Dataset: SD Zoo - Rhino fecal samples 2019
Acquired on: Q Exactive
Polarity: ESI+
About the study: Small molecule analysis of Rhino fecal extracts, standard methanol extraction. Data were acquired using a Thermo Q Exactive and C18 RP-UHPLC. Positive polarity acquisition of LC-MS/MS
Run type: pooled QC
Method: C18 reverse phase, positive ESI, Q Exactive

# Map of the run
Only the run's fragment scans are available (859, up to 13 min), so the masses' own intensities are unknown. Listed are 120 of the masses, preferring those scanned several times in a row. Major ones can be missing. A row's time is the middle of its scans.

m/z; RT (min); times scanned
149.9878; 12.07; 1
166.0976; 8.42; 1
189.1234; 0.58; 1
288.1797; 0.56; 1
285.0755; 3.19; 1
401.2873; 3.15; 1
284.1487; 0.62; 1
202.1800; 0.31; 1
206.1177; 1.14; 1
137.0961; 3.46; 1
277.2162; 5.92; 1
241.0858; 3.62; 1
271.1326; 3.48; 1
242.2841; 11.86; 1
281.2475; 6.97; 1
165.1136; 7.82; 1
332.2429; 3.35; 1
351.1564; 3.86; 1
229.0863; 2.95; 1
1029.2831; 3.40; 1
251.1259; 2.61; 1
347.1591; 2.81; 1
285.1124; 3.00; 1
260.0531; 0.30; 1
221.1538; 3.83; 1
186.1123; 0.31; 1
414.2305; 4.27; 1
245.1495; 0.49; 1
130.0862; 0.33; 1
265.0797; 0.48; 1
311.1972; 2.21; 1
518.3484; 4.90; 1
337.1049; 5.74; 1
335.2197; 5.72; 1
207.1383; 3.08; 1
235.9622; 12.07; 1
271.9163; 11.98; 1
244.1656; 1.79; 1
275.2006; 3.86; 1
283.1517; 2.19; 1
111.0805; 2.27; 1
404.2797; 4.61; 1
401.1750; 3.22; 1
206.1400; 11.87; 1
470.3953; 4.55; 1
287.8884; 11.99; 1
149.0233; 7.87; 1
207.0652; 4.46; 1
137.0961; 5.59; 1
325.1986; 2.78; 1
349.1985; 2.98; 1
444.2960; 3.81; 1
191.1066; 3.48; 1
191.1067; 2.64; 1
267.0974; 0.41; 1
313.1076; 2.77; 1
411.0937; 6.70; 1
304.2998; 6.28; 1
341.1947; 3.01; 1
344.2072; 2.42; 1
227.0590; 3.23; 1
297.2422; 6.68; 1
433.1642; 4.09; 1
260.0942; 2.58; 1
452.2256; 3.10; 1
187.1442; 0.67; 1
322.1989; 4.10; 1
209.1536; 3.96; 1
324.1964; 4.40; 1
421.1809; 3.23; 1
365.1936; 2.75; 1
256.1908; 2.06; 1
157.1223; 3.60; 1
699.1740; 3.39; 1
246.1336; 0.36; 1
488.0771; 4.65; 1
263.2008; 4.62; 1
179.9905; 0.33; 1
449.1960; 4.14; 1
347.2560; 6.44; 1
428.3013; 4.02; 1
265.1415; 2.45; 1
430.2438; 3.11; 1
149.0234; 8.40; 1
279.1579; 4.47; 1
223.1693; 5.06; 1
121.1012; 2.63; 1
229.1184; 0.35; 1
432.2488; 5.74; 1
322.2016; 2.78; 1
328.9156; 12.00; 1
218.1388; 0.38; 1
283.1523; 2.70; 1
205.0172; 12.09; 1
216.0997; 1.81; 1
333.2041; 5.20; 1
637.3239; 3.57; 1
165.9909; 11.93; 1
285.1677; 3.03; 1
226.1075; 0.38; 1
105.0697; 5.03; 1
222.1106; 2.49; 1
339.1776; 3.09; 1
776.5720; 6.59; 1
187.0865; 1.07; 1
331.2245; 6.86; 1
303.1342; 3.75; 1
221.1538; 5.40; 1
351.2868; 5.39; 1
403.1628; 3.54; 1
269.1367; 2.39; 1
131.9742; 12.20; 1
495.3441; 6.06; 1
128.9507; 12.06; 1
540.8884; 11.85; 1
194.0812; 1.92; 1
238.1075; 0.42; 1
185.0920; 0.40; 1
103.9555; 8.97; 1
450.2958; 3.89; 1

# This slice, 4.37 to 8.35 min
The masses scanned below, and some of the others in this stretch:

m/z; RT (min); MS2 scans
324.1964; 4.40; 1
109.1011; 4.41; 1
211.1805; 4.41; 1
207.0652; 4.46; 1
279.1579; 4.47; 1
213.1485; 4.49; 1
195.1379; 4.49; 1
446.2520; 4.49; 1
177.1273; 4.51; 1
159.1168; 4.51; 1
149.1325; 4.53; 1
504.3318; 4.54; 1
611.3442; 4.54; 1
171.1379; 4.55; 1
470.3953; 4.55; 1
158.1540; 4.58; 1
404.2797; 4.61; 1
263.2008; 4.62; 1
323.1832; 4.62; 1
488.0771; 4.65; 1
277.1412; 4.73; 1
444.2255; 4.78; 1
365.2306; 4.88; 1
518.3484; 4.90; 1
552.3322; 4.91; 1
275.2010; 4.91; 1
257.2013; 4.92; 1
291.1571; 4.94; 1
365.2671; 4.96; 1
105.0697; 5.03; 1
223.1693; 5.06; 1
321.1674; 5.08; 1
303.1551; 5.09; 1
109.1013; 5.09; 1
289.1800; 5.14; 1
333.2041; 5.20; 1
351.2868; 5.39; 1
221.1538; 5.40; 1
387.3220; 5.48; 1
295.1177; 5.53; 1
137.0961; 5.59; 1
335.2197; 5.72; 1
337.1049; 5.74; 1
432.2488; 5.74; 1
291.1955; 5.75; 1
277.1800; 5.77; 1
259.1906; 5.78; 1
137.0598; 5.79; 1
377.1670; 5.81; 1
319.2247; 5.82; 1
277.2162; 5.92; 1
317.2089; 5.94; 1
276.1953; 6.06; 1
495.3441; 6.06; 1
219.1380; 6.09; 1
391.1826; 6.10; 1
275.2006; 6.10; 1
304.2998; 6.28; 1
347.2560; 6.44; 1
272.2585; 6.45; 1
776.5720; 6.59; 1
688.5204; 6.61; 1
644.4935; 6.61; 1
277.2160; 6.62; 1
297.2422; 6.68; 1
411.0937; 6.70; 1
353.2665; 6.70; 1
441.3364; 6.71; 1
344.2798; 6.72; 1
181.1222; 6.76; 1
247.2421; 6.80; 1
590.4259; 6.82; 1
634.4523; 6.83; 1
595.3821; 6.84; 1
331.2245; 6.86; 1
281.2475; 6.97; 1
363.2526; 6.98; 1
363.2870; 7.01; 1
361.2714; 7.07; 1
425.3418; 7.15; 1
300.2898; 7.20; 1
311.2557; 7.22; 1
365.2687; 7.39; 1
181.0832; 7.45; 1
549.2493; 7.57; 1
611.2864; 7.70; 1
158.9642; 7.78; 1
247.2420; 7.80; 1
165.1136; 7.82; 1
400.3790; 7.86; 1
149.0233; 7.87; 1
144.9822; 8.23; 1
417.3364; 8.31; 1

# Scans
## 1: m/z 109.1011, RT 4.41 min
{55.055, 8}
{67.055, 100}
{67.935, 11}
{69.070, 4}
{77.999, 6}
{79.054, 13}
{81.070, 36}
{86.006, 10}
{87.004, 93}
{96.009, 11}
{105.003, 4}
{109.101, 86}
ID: Assigned product ions: 81.070 C6H9+, 79.054 C6H7+, 69.070 C5H9+, 67.055 C5H7+, 55.055 C4H7+. The ion is C8H13+.
Ranked candidates for C8H14O [M+H-H2O]+: bicyclo[4.2.0]octan-1-ol, OC12CCCCC1CC2: 5%; something else: 95%

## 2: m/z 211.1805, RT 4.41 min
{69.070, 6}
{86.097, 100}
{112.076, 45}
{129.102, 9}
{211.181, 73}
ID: Fragments: 129.102 C6H13N2O+, 112.076 C6H10NO+, 86.097 C5H12N+, 69.070 C5H9+. The ion is C12H23N2O+.

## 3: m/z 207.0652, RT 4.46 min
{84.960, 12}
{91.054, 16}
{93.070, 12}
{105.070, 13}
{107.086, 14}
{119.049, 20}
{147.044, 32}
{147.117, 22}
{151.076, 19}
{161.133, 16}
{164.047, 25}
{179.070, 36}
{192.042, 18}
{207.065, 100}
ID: Assigned ions: 179.070 C10H11O3+, 151.076 C9H11O2+, 147.044 C9H7O2+, 119.049 C8H7O+, 107.086 C8H11+, 91.054 C7H7+. The ion is C11H11O4+.

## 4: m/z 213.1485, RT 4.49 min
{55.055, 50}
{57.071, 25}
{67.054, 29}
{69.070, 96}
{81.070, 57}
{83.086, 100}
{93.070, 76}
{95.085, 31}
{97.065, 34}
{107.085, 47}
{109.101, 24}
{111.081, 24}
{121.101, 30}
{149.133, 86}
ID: Assigned ions: 149.133 C11H17+, 93.070 C7H9+, 83.086 C6H11+, 69.070 C5H9+. Putatively Dodecanedioic acid (C12H22O4, [M+H-H2O]+): O=C(O)CCCCCCCCCCC(=O)O Chain isomers are possible. Belongs to Lipids and lipid-like molecules / Fatty Acyls.

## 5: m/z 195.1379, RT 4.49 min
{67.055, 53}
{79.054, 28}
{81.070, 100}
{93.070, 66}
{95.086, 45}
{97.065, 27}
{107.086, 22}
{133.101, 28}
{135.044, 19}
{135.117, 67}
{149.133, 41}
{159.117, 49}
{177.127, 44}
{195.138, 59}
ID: Appears at about the same time as scan 4, and together they fit one molecule, C12H22O4, as [M+H-H2O]+ there and [M+H-2H2O]+ here. The ion is then C12H19O2+.

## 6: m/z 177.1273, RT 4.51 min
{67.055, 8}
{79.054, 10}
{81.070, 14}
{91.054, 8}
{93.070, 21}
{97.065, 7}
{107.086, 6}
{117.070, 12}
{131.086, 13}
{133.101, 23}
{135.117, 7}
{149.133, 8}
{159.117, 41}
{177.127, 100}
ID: Assigned product ions: 159.117 C12H15+, 133.101 C10H13+, 93.070 C7H9+, 81.070 C6H9+. The ion is C12H17O+.

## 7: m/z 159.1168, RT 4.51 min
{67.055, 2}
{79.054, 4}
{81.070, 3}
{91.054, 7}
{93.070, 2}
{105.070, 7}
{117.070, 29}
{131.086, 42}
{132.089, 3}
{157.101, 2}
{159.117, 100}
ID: Fragments: 131.086 C10H11+, 117.070 C9H9+, 91.054 C7H7+. The ion is C12H15+.

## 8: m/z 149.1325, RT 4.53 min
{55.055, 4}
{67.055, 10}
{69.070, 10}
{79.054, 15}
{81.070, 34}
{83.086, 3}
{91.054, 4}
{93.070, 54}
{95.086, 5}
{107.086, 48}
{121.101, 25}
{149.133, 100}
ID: Assigned product ions: 121.101 C9H13+, 107.086 C8H11+, 93.070 C7H9+, 81.070 C6H9+, 79.054 C6H7+, 67.055 C5H7+. The ion is C11H17+.

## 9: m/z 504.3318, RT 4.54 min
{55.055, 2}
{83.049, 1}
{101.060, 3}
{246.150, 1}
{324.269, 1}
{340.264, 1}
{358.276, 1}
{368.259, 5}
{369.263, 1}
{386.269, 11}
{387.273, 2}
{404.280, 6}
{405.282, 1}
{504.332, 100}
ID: Assigned product ions: 404.280 C24H38NO4+, 386.269 C24H36NO3+. Best ion formula, uncertain: C29H46NO6+.

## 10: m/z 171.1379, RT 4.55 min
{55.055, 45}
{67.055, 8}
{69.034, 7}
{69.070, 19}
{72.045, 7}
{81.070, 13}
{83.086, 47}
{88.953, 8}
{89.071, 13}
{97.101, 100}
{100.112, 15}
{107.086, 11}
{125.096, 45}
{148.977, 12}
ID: Assigned product ions: 125.096 C8H13O+, 97.101 C7H13+, 83.086 C6H11+, 81.070 C6H9+, 69.070 C5H9+, 55.055 C4H7+. The ion is C10H19O2+.

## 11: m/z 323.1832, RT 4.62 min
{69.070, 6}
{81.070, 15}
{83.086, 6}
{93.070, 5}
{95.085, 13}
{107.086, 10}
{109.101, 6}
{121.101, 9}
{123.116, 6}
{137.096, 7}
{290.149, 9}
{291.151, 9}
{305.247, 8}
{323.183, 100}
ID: By mass alone: 137.096 C9H13O+, 121.101 C9H13+, 107.086 C8H11+, 95.085 C7H11+, 81.070 C6H9+. Ranked ion formulas (unconfirmed): C16H28NaO5+ 0.09.

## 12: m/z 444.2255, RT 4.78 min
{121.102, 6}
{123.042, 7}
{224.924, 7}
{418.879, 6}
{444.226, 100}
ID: Likely formula C25H31N3O3 ([M+Na]+, ion C25H31N3NaO3+). This ion alone may not settle the call.

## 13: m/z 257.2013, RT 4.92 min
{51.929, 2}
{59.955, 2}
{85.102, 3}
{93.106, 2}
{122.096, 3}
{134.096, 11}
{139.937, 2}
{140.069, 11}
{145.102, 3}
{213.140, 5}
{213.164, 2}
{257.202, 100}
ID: By mass alone: 134.096 C9H12N+, 122.096 C8H12N+, 85.102 C6H13+.

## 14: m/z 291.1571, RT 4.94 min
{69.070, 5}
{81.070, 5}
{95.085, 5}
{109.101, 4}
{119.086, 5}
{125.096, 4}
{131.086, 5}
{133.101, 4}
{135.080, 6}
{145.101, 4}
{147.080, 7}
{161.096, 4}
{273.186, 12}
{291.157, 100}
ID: Assigned ions: 147.080 C10H11O+, 135.080 C9H11O+. Likely formula C15H24O4 ([M+Na]+, ion C15H24NaO4+).

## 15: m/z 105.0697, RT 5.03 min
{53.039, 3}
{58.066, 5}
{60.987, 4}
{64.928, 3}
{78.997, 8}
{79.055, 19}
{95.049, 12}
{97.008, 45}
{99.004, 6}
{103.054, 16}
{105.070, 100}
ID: Fragment formulas: 79.055 C6H7+, 53.039 C4H5+. The ion is C8H9+.

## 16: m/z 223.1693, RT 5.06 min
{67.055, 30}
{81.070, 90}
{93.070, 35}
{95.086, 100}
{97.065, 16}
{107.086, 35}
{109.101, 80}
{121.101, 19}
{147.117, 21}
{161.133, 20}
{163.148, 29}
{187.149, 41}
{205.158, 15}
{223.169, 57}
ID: The ion is C14H23O2+.

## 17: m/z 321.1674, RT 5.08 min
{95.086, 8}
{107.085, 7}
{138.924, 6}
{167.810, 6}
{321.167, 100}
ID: The ion is C16H26NaO5+. This ion alone may not settle the call.

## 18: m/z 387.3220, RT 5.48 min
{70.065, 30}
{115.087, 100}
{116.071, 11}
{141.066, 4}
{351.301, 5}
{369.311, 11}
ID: Fragments: 116.071 C5H10NO2+, 115.087 C5H11N2O+, 70.065 C4H8N+. [M+H]+ of C21H42N2O4. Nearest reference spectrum 3-hydroxyhexadecanoyl ornithine, CCCCCCCCCCCCCC(O)CC(=O)NC(CCCN)C(=O)O; the fit is partial, so an isomer is as likely. The isomer (3-hydroxypentadecanoyl)lysine fits about as well.

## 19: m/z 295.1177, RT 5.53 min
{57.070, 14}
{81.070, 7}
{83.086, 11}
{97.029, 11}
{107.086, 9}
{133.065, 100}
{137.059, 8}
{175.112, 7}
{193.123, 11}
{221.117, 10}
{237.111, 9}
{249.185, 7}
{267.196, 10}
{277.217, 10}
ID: Neutral losses: C6H10O5 to 133.065. Peaks explained: 193.123 C12H17O2+, 133.065 C9H9O+, 57.070 C4H9+. Best ion formula, uncertain: C15H19O6+.

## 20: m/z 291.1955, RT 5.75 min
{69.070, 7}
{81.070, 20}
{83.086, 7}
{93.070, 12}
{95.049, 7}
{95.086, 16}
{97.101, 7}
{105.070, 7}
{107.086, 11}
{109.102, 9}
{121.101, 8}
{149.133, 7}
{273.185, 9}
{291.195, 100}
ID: Peaks explained: 273.185 C18H25O2+, 109.102 C8H13+, 107.086 C8H11+, 95.086 C7H11+, 93.070 C7H9+, 81.070 C6H9+. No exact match. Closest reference: FA 18:4 ([M+H]+ 277.2162), shifted by +13.9793 (+O -H2). Ion C18H27O3+, neutral C18H26O3. The scaffold is a hypothesis.

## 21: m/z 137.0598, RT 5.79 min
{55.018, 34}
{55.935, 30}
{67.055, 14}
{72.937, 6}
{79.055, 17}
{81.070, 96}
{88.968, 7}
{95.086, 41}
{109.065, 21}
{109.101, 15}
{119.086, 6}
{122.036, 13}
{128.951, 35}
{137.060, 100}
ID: Neutral losses: CO to 109.065. The ion is C8H9O2+. A better scan would help confirm this.
Ranked candidates for C8H8O2 [M+H]+: 2,5-Dimethyl-1,4-benzoquinone, CC1=CC(=O)C(C)=CC1=O: 14%; Phenylacetic acid, O=C(O)Cc1ccccc1: 5%; something else: 81%

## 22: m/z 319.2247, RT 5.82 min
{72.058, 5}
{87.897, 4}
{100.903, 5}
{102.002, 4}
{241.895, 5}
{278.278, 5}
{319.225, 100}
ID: Best ion formula, uncertain: C18H32NaO3+. A better scan would help confirm this.

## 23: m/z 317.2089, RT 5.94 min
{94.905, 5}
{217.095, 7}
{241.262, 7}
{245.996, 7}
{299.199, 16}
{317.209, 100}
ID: Neutral losses: H2O to 299.199. Best ion formula, uncertain: C18H30NaO3+. A better scan would help confirm this.

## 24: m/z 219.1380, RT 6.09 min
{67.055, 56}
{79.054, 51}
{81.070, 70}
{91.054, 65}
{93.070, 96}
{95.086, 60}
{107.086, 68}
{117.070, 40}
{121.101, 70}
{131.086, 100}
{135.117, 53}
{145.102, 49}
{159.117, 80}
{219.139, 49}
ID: Fragments: 159.117 C12H15+, 131.086 C10H11+, 121.101 C9H13+, 107.086 C8H11+, 93.070 C7H9+, 81.070 C6H9+. The ion is C14H19O2+.

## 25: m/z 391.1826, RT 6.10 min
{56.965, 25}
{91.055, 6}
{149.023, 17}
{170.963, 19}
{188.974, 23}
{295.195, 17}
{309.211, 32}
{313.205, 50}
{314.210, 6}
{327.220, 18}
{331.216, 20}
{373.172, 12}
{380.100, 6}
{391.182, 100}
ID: Neutral losses: H2O to 373.172.

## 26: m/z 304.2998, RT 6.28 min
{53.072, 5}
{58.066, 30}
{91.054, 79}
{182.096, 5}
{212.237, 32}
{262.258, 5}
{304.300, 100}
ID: Fragments: 212.237 C14H30N+, 91.054 C7H7+. The ion is C21H38N+. Class: Benzene and substituted derivatives.

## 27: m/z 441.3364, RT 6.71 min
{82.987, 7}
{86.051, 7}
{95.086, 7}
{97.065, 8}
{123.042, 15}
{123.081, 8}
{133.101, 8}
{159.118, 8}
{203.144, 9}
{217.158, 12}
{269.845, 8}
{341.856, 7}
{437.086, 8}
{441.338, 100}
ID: Best ion formula, uncertain: C29H45O3+.

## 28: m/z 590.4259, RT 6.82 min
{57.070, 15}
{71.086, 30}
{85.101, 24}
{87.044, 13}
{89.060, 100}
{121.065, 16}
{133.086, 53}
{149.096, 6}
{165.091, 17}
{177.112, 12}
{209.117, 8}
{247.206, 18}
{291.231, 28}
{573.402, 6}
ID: Assigned ions: 291.231 C19H31O2+, 247.206 C17H27O+, 165.091 C10H13O2+, 121.065 C8H9O+, 85.101 C6H13+, 71.086 C5H11+. Likely formula C31H56O9 ([M+NH4]+, ion C31H60NO9+). Class: Phenol ethers.
Ranked candidates for C31H56O9 [M+NH4]+: CCCCCCCCCc1ccc(OCCOCCOCCOCCOCCOCCOCCOCCO)cc1: 42%; CCCCCCC(C)(C)c1ccc(OCCOCCOCCOCCOCCOCCOCCOCCO)cc1: 7%; CCC(C)CCC(CC)c1ccc(OCCOCCOCCOCCOCCOCCOCCOCCO)cc1: 3%; something else: 48%

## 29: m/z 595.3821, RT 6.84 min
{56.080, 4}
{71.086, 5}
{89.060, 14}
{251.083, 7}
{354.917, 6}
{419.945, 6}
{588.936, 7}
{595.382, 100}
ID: Comes out with scan 28, and together they fit one molecule, C31H56O9, as [M+NH4]+ there and [M+Na]+ here. Tentatively CCCCCCCCCc1ccc(OCCOCCOCCOCCOCCOCCOCCOCCO)cc1 or a related isomer (C31H56O9, [M+Na]+). Class: Phenol ethers. This ion alone may not settle the call.

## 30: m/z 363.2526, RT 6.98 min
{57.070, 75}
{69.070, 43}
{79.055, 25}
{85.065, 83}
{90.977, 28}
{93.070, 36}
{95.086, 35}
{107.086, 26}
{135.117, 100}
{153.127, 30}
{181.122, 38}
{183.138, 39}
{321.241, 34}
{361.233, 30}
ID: Fragments: 135.117 C10H15+, 85.065 C5H9O+, 69.070 C5H9+, 57.070 C4H9+. The ion is C22H35O4+.

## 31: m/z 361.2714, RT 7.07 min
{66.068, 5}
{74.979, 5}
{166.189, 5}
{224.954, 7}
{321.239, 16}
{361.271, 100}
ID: Best ion formula, uncertain: C21H38NaO3+.

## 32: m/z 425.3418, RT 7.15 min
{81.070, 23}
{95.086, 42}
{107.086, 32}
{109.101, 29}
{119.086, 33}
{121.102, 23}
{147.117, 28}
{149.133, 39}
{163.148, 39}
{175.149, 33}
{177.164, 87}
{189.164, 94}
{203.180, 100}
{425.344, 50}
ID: Fragments: 203.180 C15H23+, 189.164 C14H21+, 177.164 C13H21+. The ion is C29H45O2+. Class: Prenol lipids.

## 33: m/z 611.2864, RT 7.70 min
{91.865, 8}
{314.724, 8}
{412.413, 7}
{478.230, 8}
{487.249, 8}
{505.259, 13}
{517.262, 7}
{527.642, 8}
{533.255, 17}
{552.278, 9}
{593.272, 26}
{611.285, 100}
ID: Best ion formula, uncertain: C35H39N4O6+.

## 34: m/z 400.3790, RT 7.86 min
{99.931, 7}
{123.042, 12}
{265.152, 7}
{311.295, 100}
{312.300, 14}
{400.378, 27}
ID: The ion is C24H50NO3+.

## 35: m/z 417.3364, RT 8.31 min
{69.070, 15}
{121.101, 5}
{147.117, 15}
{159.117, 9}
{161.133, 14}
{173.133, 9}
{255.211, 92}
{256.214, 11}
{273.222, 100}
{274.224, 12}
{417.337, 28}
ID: Assigned product ions: 273.222 C19H29O+, 255.211 C19H27+, 173.133 C13H17+, 161.133 C12H17+, 147.117 C11H15+, 69.070 C5H9+. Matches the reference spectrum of Tigogenin. Formula C27H44O3, ion [M+H]+, structure C1(C)CCC2(OC1)OC1CC3C4CCC5CC(O)CCC5(C)C4CCC3(C)C1C2C. Compound class: Prenol lipids.

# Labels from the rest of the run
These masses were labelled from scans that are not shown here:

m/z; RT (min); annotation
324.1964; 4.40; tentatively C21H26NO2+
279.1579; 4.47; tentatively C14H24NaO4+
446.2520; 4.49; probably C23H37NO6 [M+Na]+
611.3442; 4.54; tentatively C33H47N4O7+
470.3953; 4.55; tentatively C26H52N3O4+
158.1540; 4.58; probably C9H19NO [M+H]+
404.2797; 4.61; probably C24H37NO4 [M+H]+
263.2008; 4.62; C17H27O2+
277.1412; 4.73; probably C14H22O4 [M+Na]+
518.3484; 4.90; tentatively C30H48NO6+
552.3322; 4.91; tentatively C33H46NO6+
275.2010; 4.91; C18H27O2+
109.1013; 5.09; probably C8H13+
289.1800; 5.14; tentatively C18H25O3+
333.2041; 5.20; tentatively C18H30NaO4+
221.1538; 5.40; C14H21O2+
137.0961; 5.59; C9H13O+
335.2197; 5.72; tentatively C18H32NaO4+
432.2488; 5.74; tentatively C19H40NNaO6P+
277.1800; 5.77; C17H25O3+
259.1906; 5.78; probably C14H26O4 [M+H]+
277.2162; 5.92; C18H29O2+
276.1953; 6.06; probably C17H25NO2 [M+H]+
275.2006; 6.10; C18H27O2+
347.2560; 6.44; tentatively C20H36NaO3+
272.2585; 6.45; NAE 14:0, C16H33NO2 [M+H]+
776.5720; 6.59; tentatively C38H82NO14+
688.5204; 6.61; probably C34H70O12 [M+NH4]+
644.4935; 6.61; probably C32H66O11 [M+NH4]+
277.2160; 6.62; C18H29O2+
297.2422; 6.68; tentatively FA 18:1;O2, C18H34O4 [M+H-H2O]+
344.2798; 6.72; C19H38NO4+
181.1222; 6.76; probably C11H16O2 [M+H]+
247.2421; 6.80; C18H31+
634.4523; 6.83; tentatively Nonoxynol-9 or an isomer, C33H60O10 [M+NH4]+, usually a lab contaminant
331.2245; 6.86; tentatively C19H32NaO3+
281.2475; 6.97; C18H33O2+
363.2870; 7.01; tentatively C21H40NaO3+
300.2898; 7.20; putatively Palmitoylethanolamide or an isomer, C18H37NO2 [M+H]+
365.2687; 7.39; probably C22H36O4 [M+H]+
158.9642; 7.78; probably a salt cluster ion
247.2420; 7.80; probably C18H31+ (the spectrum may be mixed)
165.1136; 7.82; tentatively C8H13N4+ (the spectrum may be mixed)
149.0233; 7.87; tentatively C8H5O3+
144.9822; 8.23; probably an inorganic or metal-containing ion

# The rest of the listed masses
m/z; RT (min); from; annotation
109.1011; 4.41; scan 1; C8H13+
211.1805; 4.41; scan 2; C12H23N2O+
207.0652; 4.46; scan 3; C11H11O4+
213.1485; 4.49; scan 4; putatively Dodecanedioic acid or an isomer, C12H22O4 [M+H-H2O]+
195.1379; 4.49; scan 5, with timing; probably [M+H-2H2O]+ of the molecule that gives 213.1485 (putatively Dodecanedioic acid or an isomer)
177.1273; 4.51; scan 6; C12H17O+
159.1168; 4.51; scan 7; C12H15+
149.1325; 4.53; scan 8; C11H17+
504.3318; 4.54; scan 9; tentatively C29H46NO6+
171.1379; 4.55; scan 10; C10H19O2+
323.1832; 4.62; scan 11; no label
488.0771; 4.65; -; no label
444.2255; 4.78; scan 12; probably C25H31N3O3 [M+Na]+
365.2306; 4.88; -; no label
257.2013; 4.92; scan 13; no label
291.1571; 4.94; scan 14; probably C15H24O4 [M+Na]+
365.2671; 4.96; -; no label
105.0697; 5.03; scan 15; probably C8H9+
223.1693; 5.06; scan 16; C14H23O2+
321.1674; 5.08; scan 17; probably C16H26NaO5+
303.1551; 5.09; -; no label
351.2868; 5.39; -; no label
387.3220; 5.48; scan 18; tentatively 3-hydroxyhexadecanoyl ornithine or an isomer, C21H42N2O4 [M+H]+
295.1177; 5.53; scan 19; tentatively C15H19O6+
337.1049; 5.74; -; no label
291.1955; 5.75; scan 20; probably C18H26O3 [M+H]+
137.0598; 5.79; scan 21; probably C8H9O2+
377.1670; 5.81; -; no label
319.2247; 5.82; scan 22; tentatively C18H32NaO3+
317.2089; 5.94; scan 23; tentatively C18H30NaO3+
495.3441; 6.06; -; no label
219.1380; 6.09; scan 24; C14H19O2+
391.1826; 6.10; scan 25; no label
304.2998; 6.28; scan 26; C21H38N+
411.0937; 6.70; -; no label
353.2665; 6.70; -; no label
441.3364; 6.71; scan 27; tentatively C29H45O3+
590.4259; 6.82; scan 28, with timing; probably [M+NH4]+ of the molecule that gives 595.3821 (tentatively CCCCCCCCCc1ccc(OCCOCCOCCOCCOCCOCCOCCOCCO)cc1 or an isomer), usually a lab contaminant
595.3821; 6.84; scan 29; tentatively CCCCCCCCCc1ccc(OCCOCCOCCOCCOCCOCCOCCOCCO)cc1 or an isomer, C31H56O9 [M+Na]+, usually a lab contaminant
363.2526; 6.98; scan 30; C22H35O4+
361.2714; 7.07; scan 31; tentatively C21H38NaO3+
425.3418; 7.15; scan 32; C29H45O2+
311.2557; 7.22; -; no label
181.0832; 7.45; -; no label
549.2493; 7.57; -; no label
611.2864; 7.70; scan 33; tentatively C35H39N4O6+
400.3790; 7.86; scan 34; C24H50NO3+
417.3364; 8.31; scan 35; putatively Tigogenin, C27H44O3 [M+H]+

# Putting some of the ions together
- At 4.49 min, 2 masses probably come from one molecule, putatively Dodecanedioic acid or an isomer (C12H22O4): 213.1485 [M+H-H2O]+ and 195.1379 [M+H-2H2O]+.
- At 6.84 min, 2 masses probably come from one molecule, tentatively CCCCCCCCCc1ccc(OCCOCCOCCOCCOCCOCCOCCOCCO)cc1 or an isomer (C31H56O9), usually a lab contaminant: 595.3821 [M+Na]+ and 590.4259 [M+NH4]+.